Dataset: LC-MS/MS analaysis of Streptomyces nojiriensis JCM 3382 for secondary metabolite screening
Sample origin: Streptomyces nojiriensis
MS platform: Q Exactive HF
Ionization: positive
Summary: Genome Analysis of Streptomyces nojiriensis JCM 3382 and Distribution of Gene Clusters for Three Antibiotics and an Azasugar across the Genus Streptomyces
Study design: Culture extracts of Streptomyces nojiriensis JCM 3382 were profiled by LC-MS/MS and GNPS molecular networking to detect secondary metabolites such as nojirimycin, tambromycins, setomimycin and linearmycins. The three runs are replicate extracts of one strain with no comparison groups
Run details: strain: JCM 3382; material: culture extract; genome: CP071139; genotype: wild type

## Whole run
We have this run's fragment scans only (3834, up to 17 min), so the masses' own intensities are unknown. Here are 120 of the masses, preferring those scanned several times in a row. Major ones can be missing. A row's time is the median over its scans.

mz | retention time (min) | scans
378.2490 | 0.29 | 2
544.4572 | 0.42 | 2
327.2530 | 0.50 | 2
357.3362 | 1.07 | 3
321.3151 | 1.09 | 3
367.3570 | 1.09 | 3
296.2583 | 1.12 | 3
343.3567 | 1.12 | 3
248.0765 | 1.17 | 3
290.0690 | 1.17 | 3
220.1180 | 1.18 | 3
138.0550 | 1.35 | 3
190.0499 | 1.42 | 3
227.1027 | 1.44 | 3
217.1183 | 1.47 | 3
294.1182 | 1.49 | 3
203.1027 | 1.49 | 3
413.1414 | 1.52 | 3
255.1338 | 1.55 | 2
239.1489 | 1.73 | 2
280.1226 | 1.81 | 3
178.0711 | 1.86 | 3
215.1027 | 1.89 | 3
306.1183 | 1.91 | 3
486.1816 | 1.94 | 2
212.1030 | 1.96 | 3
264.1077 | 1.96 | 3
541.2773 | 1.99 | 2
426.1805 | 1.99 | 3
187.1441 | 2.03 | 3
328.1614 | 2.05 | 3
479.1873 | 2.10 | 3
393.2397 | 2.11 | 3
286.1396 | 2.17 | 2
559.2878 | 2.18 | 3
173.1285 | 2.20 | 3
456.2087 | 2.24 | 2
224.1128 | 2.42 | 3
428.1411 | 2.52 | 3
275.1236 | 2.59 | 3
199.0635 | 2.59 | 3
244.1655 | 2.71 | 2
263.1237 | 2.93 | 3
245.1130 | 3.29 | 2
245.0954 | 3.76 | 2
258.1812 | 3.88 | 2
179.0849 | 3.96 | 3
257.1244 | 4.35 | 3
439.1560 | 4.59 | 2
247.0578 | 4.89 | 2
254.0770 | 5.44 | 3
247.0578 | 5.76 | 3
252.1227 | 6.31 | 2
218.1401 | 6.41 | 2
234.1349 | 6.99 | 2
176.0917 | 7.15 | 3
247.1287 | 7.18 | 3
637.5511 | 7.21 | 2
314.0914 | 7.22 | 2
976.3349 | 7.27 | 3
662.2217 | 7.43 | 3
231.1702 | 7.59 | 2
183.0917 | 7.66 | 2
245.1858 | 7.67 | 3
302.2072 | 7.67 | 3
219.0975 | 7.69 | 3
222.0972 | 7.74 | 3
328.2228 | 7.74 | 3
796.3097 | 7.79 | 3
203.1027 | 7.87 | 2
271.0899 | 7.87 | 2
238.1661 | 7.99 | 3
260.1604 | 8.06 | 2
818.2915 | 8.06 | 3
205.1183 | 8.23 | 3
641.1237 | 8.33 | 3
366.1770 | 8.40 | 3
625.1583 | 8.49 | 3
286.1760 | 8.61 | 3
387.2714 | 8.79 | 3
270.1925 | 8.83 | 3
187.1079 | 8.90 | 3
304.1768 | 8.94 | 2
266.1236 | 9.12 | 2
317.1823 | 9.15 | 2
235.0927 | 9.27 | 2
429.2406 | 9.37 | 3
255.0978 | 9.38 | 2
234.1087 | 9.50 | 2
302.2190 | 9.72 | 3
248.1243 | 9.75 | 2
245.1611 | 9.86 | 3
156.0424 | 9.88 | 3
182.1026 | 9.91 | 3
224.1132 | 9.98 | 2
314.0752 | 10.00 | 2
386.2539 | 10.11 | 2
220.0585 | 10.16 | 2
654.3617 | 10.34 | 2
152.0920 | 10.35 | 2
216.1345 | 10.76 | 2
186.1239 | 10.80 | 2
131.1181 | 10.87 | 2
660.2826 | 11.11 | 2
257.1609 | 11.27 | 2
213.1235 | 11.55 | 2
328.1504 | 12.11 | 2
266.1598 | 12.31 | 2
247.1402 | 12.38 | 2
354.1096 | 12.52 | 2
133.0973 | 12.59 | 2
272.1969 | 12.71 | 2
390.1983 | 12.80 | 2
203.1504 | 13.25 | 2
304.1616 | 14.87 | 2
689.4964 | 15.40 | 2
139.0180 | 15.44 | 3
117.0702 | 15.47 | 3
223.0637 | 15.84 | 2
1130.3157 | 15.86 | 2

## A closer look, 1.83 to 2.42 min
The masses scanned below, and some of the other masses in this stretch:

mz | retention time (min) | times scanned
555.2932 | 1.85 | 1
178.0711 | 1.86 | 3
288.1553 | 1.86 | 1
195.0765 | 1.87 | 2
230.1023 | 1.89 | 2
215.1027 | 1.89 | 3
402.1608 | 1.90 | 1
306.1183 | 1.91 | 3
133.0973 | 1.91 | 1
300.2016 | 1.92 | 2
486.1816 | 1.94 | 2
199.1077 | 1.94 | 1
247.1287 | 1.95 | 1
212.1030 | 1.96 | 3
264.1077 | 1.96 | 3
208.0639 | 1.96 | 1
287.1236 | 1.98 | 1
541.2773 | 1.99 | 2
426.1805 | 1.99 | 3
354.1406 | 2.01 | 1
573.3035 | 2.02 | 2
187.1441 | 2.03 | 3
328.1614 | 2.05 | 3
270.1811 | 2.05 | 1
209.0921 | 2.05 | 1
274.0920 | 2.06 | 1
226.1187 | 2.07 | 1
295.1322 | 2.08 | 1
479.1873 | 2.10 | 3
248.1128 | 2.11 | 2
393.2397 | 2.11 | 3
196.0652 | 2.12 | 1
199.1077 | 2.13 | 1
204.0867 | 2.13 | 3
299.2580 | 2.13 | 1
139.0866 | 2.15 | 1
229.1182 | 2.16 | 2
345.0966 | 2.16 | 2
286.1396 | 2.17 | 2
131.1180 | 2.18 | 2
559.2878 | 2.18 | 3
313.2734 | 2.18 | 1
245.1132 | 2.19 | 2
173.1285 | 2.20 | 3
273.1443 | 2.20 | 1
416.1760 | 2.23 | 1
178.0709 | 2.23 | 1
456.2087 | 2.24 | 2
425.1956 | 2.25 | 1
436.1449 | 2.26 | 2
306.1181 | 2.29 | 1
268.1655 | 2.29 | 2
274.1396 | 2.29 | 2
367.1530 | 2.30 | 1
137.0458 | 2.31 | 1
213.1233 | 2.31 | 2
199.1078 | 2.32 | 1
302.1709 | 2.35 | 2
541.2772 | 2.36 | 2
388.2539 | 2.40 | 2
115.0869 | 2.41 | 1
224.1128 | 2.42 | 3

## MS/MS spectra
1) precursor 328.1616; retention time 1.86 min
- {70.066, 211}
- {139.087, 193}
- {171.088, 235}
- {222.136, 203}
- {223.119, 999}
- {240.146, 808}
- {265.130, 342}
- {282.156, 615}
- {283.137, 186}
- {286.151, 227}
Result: Likely formula C13H21N5O5 ([M+H]+, ion C13H22N5O5+).
Assigned peaks: 70.066: C4H8N+; 139.087: C7H11N2O+ loss of C6H11N3O4; 171.088: C6H11N4O2+ loss of C7H11NO3; 222.136: C10H16N5O+ loss of C3H6O4; 223.119: C10H15N4O2+ loss of C3H7NO3; 240.146: C10H18N5O2+ loss of C3H4O3; 265.130: C12H17N4O3+ loss of CH5NO2; 282.156: C12H20N5O3+ loss of CH2O2; 286.151: C11H20N5O4+ loss of C2H2O

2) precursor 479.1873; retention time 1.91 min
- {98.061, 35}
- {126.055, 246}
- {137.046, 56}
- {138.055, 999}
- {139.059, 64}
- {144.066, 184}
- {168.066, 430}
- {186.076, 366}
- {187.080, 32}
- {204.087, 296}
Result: Likely (NAG)(NAM)-None, CC(=O)NC1C(OC2C(CO)OC(O)C(NC(C)=O)C2OC(C)C(=O)O)OC(CO)C(O)C1O or a close isomer (C19H32N2O13, [M+H-H2O]+). Likely class: Organooxygen compounds.
Assigned peaks: 126.055: C6H8NO2+; 138.055: C7H8NO2+; 144.066: C6H10NO3+; 168.066: C8H10NO3+; 186.076: C8H12NO4+; 204.087: C8H14NO5+
Candidates, with the chance of each: (NAG)(NAM)-None, CC(=O)NC1C(OC2C(CO)OC(O)C(NC(C)=O)C2OC(C)C(=O)O)OC(CO)C(O)C1O as [M+H-H2O]+ 0.48; (NAG)(anNAM)-None, CC(=O)NC1C(OC2C3COC(O3)C(NC(C)=O)C2OC(C)C(=O)O)OC(CO)C(O)C1O as [M+H]+ 0.07; beta-MurNAc-(1->4)-GlcpNAc, CC(=O)NC1C(O)OC(CO)C(OC2OC(CO)C(O)C(OC(C)C(=O)O)C2NC(C)=O)C1O as [M+H-H2O]+ 0.07; CC(=O)NC1C(OC(=O)C(C)OC2C(O)C(CO)OC(O)C2NC(C)=O)OC(CO)C(O)C1O as [M+H-H2O]+ 0.03; something else 0.35

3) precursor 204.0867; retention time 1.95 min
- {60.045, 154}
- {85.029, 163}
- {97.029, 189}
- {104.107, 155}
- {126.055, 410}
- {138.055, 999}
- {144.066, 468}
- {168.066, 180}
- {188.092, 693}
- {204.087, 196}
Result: The ion is C8H14NO5+.
Assigned peaks: 60.045: C2H6NO+ loss of C6H8O4; 85.029: C4H5O2+ loss of C4H9NO3; 97.029: C5H5O2+ loss of C3H9NO3; 104.107: C5H14NO+ loss of C3O4; 126.055: C6H8NO2+ loss of C2H6O3; 138.055: C7H8NO2+; 144.066: C6H10NO3+ loss of C2H4O2; 168.066: C8H10NO3+ loss of 2 H2O; 204.087: precursor

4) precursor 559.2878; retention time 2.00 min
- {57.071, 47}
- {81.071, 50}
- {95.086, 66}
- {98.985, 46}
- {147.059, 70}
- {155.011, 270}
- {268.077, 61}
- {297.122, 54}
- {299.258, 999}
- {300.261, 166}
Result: The ion is C24H48O12P+.
Assigned peaks: 57.071: C4H9+; 81.071: C6H9+; 95.086: C7H11+; 98.985: H4O4P+; 155.011: C3H8O5P+; 299.258: C18H35O3+

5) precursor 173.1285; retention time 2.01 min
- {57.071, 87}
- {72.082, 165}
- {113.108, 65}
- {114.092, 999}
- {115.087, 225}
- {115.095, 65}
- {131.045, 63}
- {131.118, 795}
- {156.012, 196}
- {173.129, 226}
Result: Likely N-(4-acetamidobutyl)acetamide, CC(=O)NCCCCNC(C)=O (C8H16N2O2, [M+H]+).
Assigned peaks: 57.071: C4H9+ loss of C4H8N2O2; 72.082: C4H10N+ loss of C4H7NO2; 113.108: C6H13N2+ loss of C2H4O2; 114.092: C6H12NO+ (*CCCCNC(C)=O); 115.087: C5H11N2O+ loss of C3H6O; 131.118: C6H15N2O+ loss of C2H2O; 173.129: precursor
Candidates for C8H16N2O2 [M+H]+, with the chance of each: N-(4-acetamidobutyl)acetamide, CC(=O)NCCCCNC(C)=O 0.75; something else 0.25

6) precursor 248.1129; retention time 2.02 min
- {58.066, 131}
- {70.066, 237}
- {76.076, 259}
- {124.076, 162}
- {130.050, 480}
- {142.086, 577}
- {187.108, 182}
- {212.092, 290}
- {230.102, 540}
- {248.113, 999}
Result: Likely formula C10H17NO6 ([M+H]+, ion C10H18NO6+). Likely class: Carboxylic acids and derivatives.
Assigned peaks: 58.066: C3H8N+ loss of C7H10O6; 70.066: C4H8N+ loss of C6H10O6; 76.076: C3H10NO+ loss of C7H8O5; 124.076: C7H10NO+ loss of C3H8O5; 130.050: C5H8NO3+ loss of C5H10O3; 142.086: C7H12NO2+ loss of C3H6O4; 212.092: C10H14NO4+ loss of 2 H2O; 230.102: C10H16NO5+ loss of H2O; 248.113: precursor

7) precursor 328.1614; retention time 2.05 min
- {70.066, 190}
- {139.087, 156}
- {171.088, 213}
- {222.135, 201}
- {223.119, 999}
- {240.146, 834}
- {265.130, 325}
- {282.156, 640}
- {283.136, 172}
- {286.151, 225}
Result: Likely formula C13H21N5O5 ([M+H]+, ion C13H22N5O5+).
Assigned peaks: 70.066: C4H8N+; 139.087: C7H11N2O+ loss of C6H11N3O4; 171.088: C6H11N4O2+ loss of C7H11NO3; 223.119: C10H15N4O2+ loss of C3H7NO3; 240.146: C10H18N5O2+ loss of C3H4O3; 265.130: C12H17N4O3+ loss of CH5NO2; 282.156: C12H20N5O3+ loss of CH2O2; 286.151: C11H20N5O4+ loss of C2H2O

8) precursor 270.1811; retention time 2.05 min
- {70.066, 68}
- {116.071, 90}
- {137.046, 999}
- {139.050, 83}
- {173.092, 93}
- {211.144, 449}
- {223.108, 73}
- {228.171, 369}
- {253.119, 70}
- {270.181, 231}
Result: Precursor loses C2H2O to 228.171. By mass alone: 173.092 C7H13N2O3+, 139.050 C6H7N2O2+, 116.071 C5H10NO2+. No formula scored well. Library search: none.

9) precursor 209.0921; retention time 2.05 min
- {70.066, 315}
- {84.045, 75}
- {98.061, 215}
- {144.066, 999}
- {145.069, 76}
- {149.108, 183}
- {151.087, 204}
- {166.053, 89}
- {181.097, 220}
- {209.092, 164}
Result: Tentative composition C10H13N2O3+.
Assigned peaks: 70.066: C4H8N+ loss of C6H5NO3; 84.045: C4H6NO+ loss of C6H7NO2; 98.061: C5H8NO+ loss of C5H5NO2; 144.066: C6H10NO3+ loss of C4H3N; 151.087: C8H11N2O+ loss of C2H2O2; 181.097: C9H13N2O2+ loss of CO; 209.092: precursor

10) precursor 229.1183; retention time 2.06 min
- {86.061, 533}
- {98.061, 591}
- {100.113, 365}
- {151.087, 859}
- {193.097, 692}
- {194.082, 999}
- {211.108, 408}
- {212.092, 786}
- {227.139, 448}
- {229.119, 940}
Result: The ion is C10H17N2O4+.
Assigned peaks: 86.061: C4H8NO+ loss of C6H9NO3; 98.061: C5H8NO+ loss of C5H9NO3; 100.113: C6H14N+ loss of C4H3NO4; 151.087: C8H11N2O+ loss of C2H6O3; 193.097: C10H13N2O2+ loss of 2 H2O; 194.082: C10H12NO3+ loss of H2O + NH3; 211.108: C10H15N2O3+ loss of H2O; 212.092: C10H14NO4+ loss of NH3; 229.119: precursor

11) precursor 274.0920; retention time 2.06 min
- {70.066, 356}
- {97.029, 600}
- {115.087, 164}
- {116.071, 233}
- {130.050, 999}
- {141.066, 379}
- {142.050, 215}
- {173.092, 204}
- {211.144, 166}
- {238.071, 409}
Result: The ion is C11H16NO7+.
Assigned peaks: 70.066: C4H8N+; 97.029: C5H5O2+ loss of C6H11NO5; 116.071: C5H10NO2+ loss of C6H6O5; 130.050: C5H8NO3+ loss of C6H8O4; 142.050: C6H8NO3+ loss of C5H8O4; 238.071: C11H12NO5+ loss of 2 H2O

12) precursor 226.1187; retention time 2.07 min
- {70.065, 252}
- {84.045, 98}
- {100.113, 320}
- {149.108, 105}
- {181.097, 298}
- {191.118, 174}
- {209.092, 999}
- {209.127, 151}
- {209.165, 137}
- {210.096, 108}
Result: Likely formula C10H15N3O3 ([M+H]+, ion C10H16N3O3+).
Assigned peaks: 70.065: C4H8N+ loss of C6H8N2O3; 84.045: C4H6NO+ loss of C6H10N2O2; 100.113: C6H14N+ loss of C4H2N2O3; 149.108: C9H13N2+ loss of CH3NO3; 181.097: C9H13N2O2+ loss of CH3NO; 209.092: C10H13N2O3+ loss of NH3

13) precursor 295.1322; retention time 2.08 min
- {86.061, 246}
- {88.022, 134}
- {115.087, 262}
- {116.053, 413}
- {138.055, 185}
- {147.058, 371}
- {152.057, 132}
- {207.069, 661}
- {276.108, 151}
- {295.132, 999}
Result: Tentative composition C11H23N2O5S+.
Assigned peaks: 86.061: C4H8NO+; 88.022: C3H6NS+; 115.087: C5H11N2O+ loss of C6H12O4S; 116.053: C5H10NS+ loss of C6H13NO5; 138.055: C7H8NO2+; 147.058: C5H11N2OS+ loss of C6H12O4; 207.069: C8H15O4S+ loss of C3H8N2O; 295.132: precursor

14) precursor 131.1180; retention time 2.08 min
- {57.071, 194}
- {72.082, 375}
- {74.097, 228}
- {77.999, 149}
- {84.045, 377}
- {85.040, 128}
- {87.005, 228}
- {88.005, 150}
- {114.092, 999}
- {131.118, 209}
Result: Likely formula C6H14N2O ([M+H]+, ion C6H15N2O+).
Assigned peaks: 57.071: C4H9+ loss of C2H6N2O; 72.082: C4H10N+ loss of C2H5NO; 74.097: C4H12N+ loss of C2H3NO; 114.092: C6H12NO+ loss of NH3; 131.118: precursor

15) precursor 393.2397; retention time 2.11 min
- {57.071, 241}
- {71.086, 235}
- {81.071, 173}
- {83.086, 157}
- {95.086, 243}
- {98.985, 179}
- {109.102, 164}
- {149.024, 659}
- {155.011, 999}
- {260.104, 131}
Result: Likely formula C19H37O6P ([M+H]+, ion C19H38O6P+). Likely class: Glycerophospholipids. A better scan would help confirm this.
Assigned peaks: 57.071: C4H9+; 71.086: C5H11+; 81.071: C6H9+; 83.086: C6H11+; 95.086: C7H11+; 98.985: H4O4P+; 109.102: C8H13+; 149.024: C8H5O3+; 155.011: C3H8O5P+
Candidates for C19H37O6P [M+H]+, with the chance of each: CPA(16:0/0:0), CCCCCCCCCCCCCCCC(=O)OCC1COP(=O)(O)O1 0.38; something else 0.62

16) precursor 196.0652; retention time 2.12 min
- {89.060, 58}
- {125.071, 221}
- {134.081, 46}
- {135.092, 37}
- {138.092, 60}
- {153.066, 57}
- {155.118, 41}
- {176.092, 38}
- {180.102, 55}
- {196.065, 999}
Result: By mass alone: 135.092 C8H11N2+, 134.081 C5H12NO3+, 125.071 C6H9N2O+, 89.060 C4H9O2+. No formula scored well. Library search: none.

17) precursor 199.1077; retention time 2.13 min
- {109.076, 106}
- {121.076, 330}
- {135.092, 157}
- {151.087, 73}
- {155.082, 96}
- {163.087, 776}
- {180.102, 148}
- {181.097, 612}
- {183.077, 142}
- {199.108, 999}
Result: Likely formula C9H14N2O3 ([M+H]+, ion C9H15N2O3+). Likely class: Diazines.
Assigned peaks: 109.076: C6H9N2+ loss of C3H6O3; 121.076: C7H9N2+ loss of C2H6O3; 135.092: C8H11N2+ loss of CH2O2 + H2O; 151.087: C8H11N2O+ loss of CH4O2; 155.082: C7H11N2O2+ loss of C2H4O; 163.087: C9H11N2O+ loss of 2 H2O; 181.097: C9H13N2O2+ loss of H2O; 183.077: C8H11N2O3+ loss of CH4; 199.108: precursor
Candidates for C9H14N2O3 [M+H]+, with the chance of each: 2-Methyl-3-(2',3',4'-trihydroxybutyl)pyrazine, Cc1nccnc1CC(O)C(O)CO 0.26; 4-(6-methylpyrazin-2-yl)butane-1,2,3-triol, Cc1cncc(CC(O)C(O)CO)n1 0.22; something else 0.52

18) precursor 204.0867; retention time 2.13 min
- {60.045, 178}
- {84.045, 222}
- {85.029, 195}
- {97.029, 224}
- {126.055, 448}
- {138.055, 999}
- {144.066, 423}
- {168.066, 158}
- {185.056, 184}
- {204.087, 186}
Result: The ion is C8H14NO5+.
Assigned peaks: 60.045: C2H6NO+ loss of C6H8O4; 84.045: C4H6NO+ loss of C4H8O4; 85.029: C4H5O2+ loss of C4H9NO3; 97.029: C5H5O2+ loss of C3H9NO3; 126.055: C6H8NO2+ loss of C2H6O3; 138.055: C7H8NO2+; 144.066: C6H10NO3+ loss of C2H4O2; 168.066: C8H10NO3+ loss of 2 H2O; 204.087: precursor

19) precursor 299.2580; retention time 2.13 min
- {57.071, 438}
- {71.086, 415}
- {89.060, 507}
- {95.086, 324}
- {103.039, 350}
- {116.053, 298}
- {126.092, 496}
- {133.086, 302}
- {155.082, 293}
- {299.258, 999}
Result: By mass alone: 133.086 C6H13O3+, 103.039 C4H7O3+, 95.086 C7H11+, 89.060 C4H9O2+. No formula scored well. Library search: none.

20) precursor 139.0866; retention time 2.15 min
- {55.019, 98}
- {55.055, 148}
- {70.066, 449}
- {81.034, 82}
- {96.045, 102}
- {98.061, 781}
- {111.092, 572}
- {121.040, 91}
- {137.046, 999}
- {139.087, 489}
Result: The ion is C7H11N2O+.
Assigned peaks: 55.019: C3H3O+ loss of C4H8N2; 55.055: C4H7+ loss of C3H4N2O; 70.066: C4H8N+ loss of C3H3NO; 81.034: C5H5O+ loss of C2H6N2; 96.045: C5H6NO+ loss of C2H5N; 98.061: C5H8NO+ loss of C2H3N; 111.092: C6H11N2+ loss of CO; 139.087: precursor

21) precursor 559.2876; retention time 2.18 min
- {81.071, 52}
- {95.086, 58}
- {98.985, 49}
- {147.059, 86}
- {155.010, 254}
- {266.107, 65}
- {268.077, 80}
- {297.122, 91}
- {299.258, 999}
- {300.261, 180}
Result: The ion is C24H48O12P+. Likely class: Glycerophospholipids.
Assigned peaks: 81.071: C6H9+; 95.086: C7H11+; 98.985: H4O4P+; 155.010: C3H8O5P+; 299.258: C18H35O3+

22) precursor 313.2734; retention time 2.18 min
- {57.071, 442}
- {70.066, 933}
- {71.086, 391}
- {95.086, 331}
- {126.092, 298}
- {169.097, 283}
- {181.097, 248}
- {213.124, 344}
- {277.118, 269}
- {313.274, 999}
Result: By mass alone: 95.086 C7H11+. No formula scored well. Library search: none.

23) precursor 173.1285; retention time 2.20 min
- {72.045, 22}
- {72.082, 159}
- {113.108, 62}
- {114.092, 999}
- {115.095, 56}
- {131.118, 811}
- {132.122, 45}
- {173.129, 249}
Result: N-(4-acetamidobutyl)acetamide, C8H16N2O2, [M+H]+, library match (level 2). SMILES C(CCCNC(C)=O)NC(C)=O.
Assigned peaks: 72.045: C3H6NO+ loss of C5H11NO; 72.082: C4H10N+ loss of C4H7NO2; 113.108: C6H13N2+ loss of C2H4O2; 114.092: C6H12NO+ (*CCCCNC(C)=O); 131.118: C6H15N2O+ loss of C2H2O; 173.129: precursor

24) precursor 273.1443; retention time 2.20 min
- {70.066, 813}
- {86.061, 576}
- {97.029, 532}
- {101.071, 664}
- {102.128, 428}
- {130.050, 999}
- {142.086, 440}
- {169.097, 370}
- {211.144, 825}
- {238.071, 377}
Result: Precursor loses C8H13NO5 to 70.066. By mass alone: 169.097 C8H13N2O2+, 142.086 C7H12NO2+, 130.050 C5H8NO3+, 102.128 C6H16N+, 101.071 C4H9N2O+, 97.029 C5H5O2+, 86.061 C4H8NO+. No formula scored well. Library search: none.

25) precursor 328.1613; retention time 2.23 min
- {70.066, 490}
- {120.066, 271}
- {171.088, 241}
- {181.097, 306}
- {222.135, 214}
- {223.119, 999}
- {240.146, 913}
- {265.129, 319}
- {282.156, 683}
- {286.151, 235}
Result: Likely formula C13H21N5O5 ([M+H]+, ion C13H22N5O5+).
Assigned peaks: 70.066: C4H8N+; 120.066: C4H10NO3+; 171.088: C6H11N4O2+ loss of C7H11NO3; 181.097: C9H13N2O2+ loss of C4H9N3O3; 223.119: C10H15N4O2+ loss of C3H7NO3; 240.146: C10H18N5O2+ loss of C3H4O3; 265.129: C12H17N4O3+ loss of CH5NO2; 282.156: C12H20N5O3+ loss of CH2O2; 286.151: C11H20N5O4+ loss of C2H2O

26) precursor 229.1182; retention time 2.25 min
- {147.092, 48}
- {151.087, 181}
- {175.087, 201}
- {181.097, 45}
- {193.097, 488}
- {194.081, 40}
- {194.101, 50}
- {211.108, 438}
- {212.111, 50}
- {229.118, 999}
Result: Likely formula C10H16N2O4 ([M+H]+, ion C10H17N2O4+).
Assigned peaks: 147.092: C9H11N2+; 151.087: C8H11N2O+ loss of C2H6O3; 175.087: C10H11N2O+ loss of 3 H2O; 181.097: C9H13N2O2+ loss of CH4O2; 193.097: C10H13N2O2+ loss of 2 H2O; 194.081: C10H12NO3+ loss of H2O + NH3; 211.108: C10H15N2O3+ loss of H2O; 229.118: precursor

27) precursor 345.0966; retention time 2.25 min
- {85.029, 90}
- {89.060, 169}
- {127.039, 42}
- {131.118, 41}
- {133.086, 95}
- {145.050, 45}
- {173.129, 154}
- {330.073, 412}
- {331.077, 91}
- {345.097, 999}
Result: By mass alone: 173.129 C8H17N2O2+, 145.050 C6H9O4+, 133.086 C6H13O3+, 131.118 C6H15N2O+, 127.039 C6H7O3+, 89.060 C4H9O2+. No formula scored well. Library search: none.

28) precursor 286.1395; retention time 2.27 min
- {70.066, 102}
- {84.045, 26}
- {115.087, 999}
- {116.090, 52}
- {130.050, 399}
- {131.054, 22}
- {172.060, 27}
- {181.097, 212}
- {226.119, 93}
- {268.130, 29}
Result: Likely formula C12H19N3O5 ([M+H]+, ion C12H20N3O5+). Likely class: Carboxylic acids and derivatives.
Assigned peaks: 70.066: C4H8N+; 115.087: C5H11N2O+ loss of C7H9NO4; 130.050: C5H8NO3+ loss of C7H12N2O2; 181.097: C9H13N2O2+ loss of C3H7NO3; 226.119: C10H16N3O3+ loss of C2H4O2
Candidates for C12H19N3O5 [M+H]+, with the chance of each: CC(=O)NC(CCC(=O)NC1CCCNC1=O)C(=O)O (in silico) 0.16; something else 0.84

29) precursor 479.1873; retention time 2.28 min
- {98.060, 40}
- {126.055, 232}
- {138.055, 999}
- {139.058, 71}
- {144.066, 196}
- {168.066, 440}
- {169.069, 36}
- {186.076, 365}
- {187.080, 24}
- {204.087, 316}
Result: Likely (NAG)(NAM)-None, CC(=O)NC1C(OC2C(CO)OC(O)C(NC(C)=O)C2OC(C)C(=O)O)OC(CO)C(O)C1O or a close isomer (C19H32N2O13, [M+H-H2O]+).
Assigned peaks: 98.060: C5H8NO+; 126.055: C6H8NO2+; 138.055: C7H8NO2+; 144.066: C6H10NO3+; 168.066: C8H10NO3+; 186.076: C8H12NO4+; 204.087: C8H14NO5+
Candidates, with the chance of each: (NAG)(NAM)-None, CC(=O)NC1C(OC2C(CO)OC(O)C(NC(C)=O)C2OC(C)C(=O)O)OC(CO)C(O)C1O as [M+H-H2O]+ 0.48; (NAG)(anNAM)-None, CC(=O)NC1C(OC2C3COC(O3)C(NC(C)=O)C2OC(C)C(=O)O)OC(CO)C(O)C1O as [M+H]+ 0.07; beta-MurNAc-(1->4)-GlcpNAc, CC(=O)NC1C(O)OC(CO)C(OC2OC(CO)C(O)C(OC(C)C(=O)O)C2NC(C)=O)C1O as [M+H-H2O]+ 0.07; CC(=O)NC1C(OC(=O)C(C)OC2C(O)C(CO)OC(O)C2NC(C)=O)OC(CO)C(O)C1O as [M+H-H2O]+ 0.03; something else 0.35

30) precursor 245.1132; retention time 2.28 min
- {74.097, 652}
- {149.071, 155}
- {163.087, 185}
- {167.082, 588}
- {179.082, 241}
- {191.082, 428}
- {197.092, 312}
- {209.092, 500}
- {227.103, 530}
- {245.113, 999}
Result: Likely formula C10H16N2O5 ([M+H]+, ion C10H17N2O5+).
Assigned peaks: 74.097: C4H12N+ loss of C6H5NO5; 149.071: C8H9N2O+; 163.087: C9H11N2O+; 167.082: C8H11N2O2+ loss of C2H6O3; 179.082: C9H11N2O2+; 191.082: C10H11N2O2+ loss of 3 H2O; 197.092: C9H13N2O3+ loss of CH4O2; 209.092: C10H13N2O3+ loss of 2 H2O; 227.103: C10H15N2O4+ loss of H2O; 245.113: precursor

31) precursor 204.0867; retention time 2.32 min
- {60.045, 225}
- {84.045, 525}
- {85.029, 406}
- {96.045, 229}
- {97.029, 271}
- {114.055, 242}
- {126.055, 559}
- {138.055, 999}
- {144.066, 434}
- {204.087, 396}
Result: The ion is C8H14NO5+.
Assigned peaks: 60.045: C2H6NO+ loss of C6H8O4; 84.045: C4H6NO+ loss of C4H8O4; 85.029: C4H5O2+ loss of C4H9NO3; 96.045: C5H6NO+ loss of C3H8O4; 97.029: C5H5O2+ loss of C3H9NO3; 114.055: C5H8NO2+ loss of C3H6O3; 126.055: C6H8NO2+ loss of C2H6O3; 138.055: C7H8NO2+; 144.066: C6H10NO3+ loss of C2H4O2; 204.087: precursor

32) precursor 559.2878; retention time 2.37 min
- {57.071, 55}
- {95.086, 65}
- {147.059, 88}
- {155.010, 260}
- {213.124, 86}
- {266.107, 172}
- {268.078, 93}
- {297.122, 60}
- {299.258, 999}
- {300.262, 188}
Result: The ion is C24H48O12P+. Likely class: Glycerophospholipids.
Assigned peaks: 57.071: C4H9+; 95.086: C7H11+; 155.010: C3H8O5P+; 266.107: C14H19O3P+•; 299.258: C18H35O3+

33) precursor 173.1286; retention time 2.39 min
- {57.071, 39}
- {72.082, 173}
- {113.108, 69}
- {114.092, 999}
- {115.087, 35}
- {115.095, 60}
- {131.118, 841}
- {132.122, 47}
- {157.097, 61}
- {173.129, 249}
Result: Putatively N-(4-acetamidobutyl)acetamide (C8H16N2O2, [M+H]+): C(CCCNC(C)=O)NC(C)=O.
Assigned peaks: 72.082: C4H10N+ loss of C4H7NO2; 113.108: C6H13N2+ loss of C2H4O2; 114.092: C6H12NO+ (*CCCCNC(C)=O); 131.118: C6H15N2O+ loss of C2H2O; 173.129: precursor

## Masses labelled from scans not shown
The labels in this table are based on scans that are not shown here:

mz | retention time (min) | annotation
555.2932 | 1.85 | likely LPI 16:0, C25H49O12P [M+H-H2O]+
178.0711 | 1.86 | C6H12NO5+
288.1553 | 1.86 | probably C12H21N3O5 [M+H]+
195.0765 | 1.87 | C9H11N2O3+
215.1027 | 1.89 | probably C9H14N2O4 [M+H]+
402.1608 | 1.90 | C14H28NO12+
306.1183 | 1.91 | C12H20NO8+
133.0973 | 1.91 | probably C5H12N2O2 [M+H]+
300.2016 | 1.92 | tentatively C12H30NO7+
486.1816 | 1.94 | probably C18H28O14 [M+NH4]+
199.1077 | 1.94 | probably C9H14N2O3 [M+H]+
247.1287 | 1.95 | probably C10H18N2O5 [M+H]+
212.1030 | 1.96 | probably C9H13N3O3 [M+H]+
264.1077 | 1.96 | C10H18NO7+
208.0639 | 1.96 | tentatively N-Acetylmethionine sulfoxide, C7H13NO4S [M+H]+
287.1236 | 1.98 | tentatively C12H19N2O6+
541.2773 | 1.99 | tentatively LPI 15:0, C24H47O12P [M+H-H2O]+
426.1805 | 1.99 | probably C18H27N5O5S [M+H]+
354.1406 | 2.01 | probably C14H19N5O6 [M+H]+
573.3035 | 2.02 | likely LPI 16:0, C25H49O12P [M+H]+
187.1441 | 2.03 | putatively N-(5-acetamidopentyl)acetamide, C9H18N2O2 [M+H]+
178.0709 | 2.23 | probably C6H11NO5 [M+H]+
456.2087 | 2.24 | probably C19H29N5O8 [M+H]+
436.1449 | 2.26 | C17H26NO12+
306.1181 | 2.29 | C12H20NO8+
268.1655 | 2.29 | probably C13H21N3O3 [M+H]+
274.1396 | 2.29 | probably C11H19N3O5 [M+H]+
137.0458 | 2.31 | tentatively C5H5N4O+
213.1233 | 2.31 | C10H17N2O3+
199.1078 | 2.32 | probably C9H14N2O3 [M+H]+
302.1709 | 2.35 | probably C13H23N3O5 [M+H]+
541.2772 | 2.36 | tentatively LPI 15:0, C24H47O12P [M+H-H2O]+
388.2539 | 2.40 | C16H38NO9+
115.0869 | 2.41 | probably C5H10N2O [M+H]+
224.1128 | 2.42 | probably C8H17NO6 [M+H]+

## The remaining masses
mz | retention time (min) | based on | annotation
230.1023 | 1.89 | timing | probably [M+H-NH3]+ of the molecule that gives 247.1287 (C10H18N2O5)
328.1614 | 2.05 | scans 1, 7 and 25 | probably C13H21N5O5 [M+H]+
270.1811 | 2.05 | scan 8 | unknown
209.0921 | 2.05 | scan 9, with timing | probably [M+H-NH3]+ of the molecule that gives 226.1187 (C10H15N3O3)
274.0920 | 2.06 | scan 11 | C11H16NO7+
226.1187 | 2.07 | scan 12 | probably C10H15N3O3 [M+H]+
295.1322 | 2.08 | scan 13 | tentatively C11H23N2O5S+
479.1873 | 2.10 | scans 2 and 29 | likely (NAG)(NAM)-None or an isomer, C19H32N2O13 [M+H-H2O]+
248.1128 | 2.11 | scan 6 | probably C10H17NO6 [M+H]+
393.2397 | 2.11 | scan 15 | probably C19H37O6P [M+H]+
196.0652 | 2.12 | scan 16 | unknown
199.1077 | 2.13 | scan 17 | probably C9H14N2O3 [M+H]+
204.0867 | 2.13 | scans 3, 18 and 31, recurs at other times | C8H14NO5+ (perhaps background, or a peak's tail)
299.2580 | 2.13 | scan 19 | unknown
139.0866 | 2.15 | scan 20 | C7H11N2O+
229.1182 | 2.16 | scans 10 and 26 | probably C10H16N2O4 [M+H]+
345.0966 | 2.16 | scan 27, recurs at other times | unknown (perhaps background, or a peak's tail)
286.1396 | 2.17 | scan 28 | probably C12H19N3O5 [M+H]+
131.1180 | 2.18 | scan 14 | probably C6H14N2O [M+H]+
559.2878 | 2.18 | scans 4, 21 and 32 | C24H48O12P+
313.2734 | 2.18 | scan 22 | unknown
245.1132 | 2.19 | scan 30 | probably C10H16N2O5 [M+H]+
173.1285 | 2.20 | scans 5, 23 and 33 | likely N-(4-acetamidobutyl)acetamide, C8H16N2O2 [M+H]+
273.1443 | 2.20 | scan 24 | unknown
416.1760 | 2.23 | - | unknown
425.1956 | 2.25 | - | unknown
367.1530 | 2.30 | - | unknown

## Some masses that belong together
- At 1.95 min, 2 masses probably come from one molecule, C10H18N2O5: 247.1287 [M+H]+ and 230.1023 [M+H-NH3]+.
- At 2.07 min, 2 masses probably come from one molecule, C10H15N3O3: 226.1187 [M+H]+ and 209.0921 [M+H-NH3]+.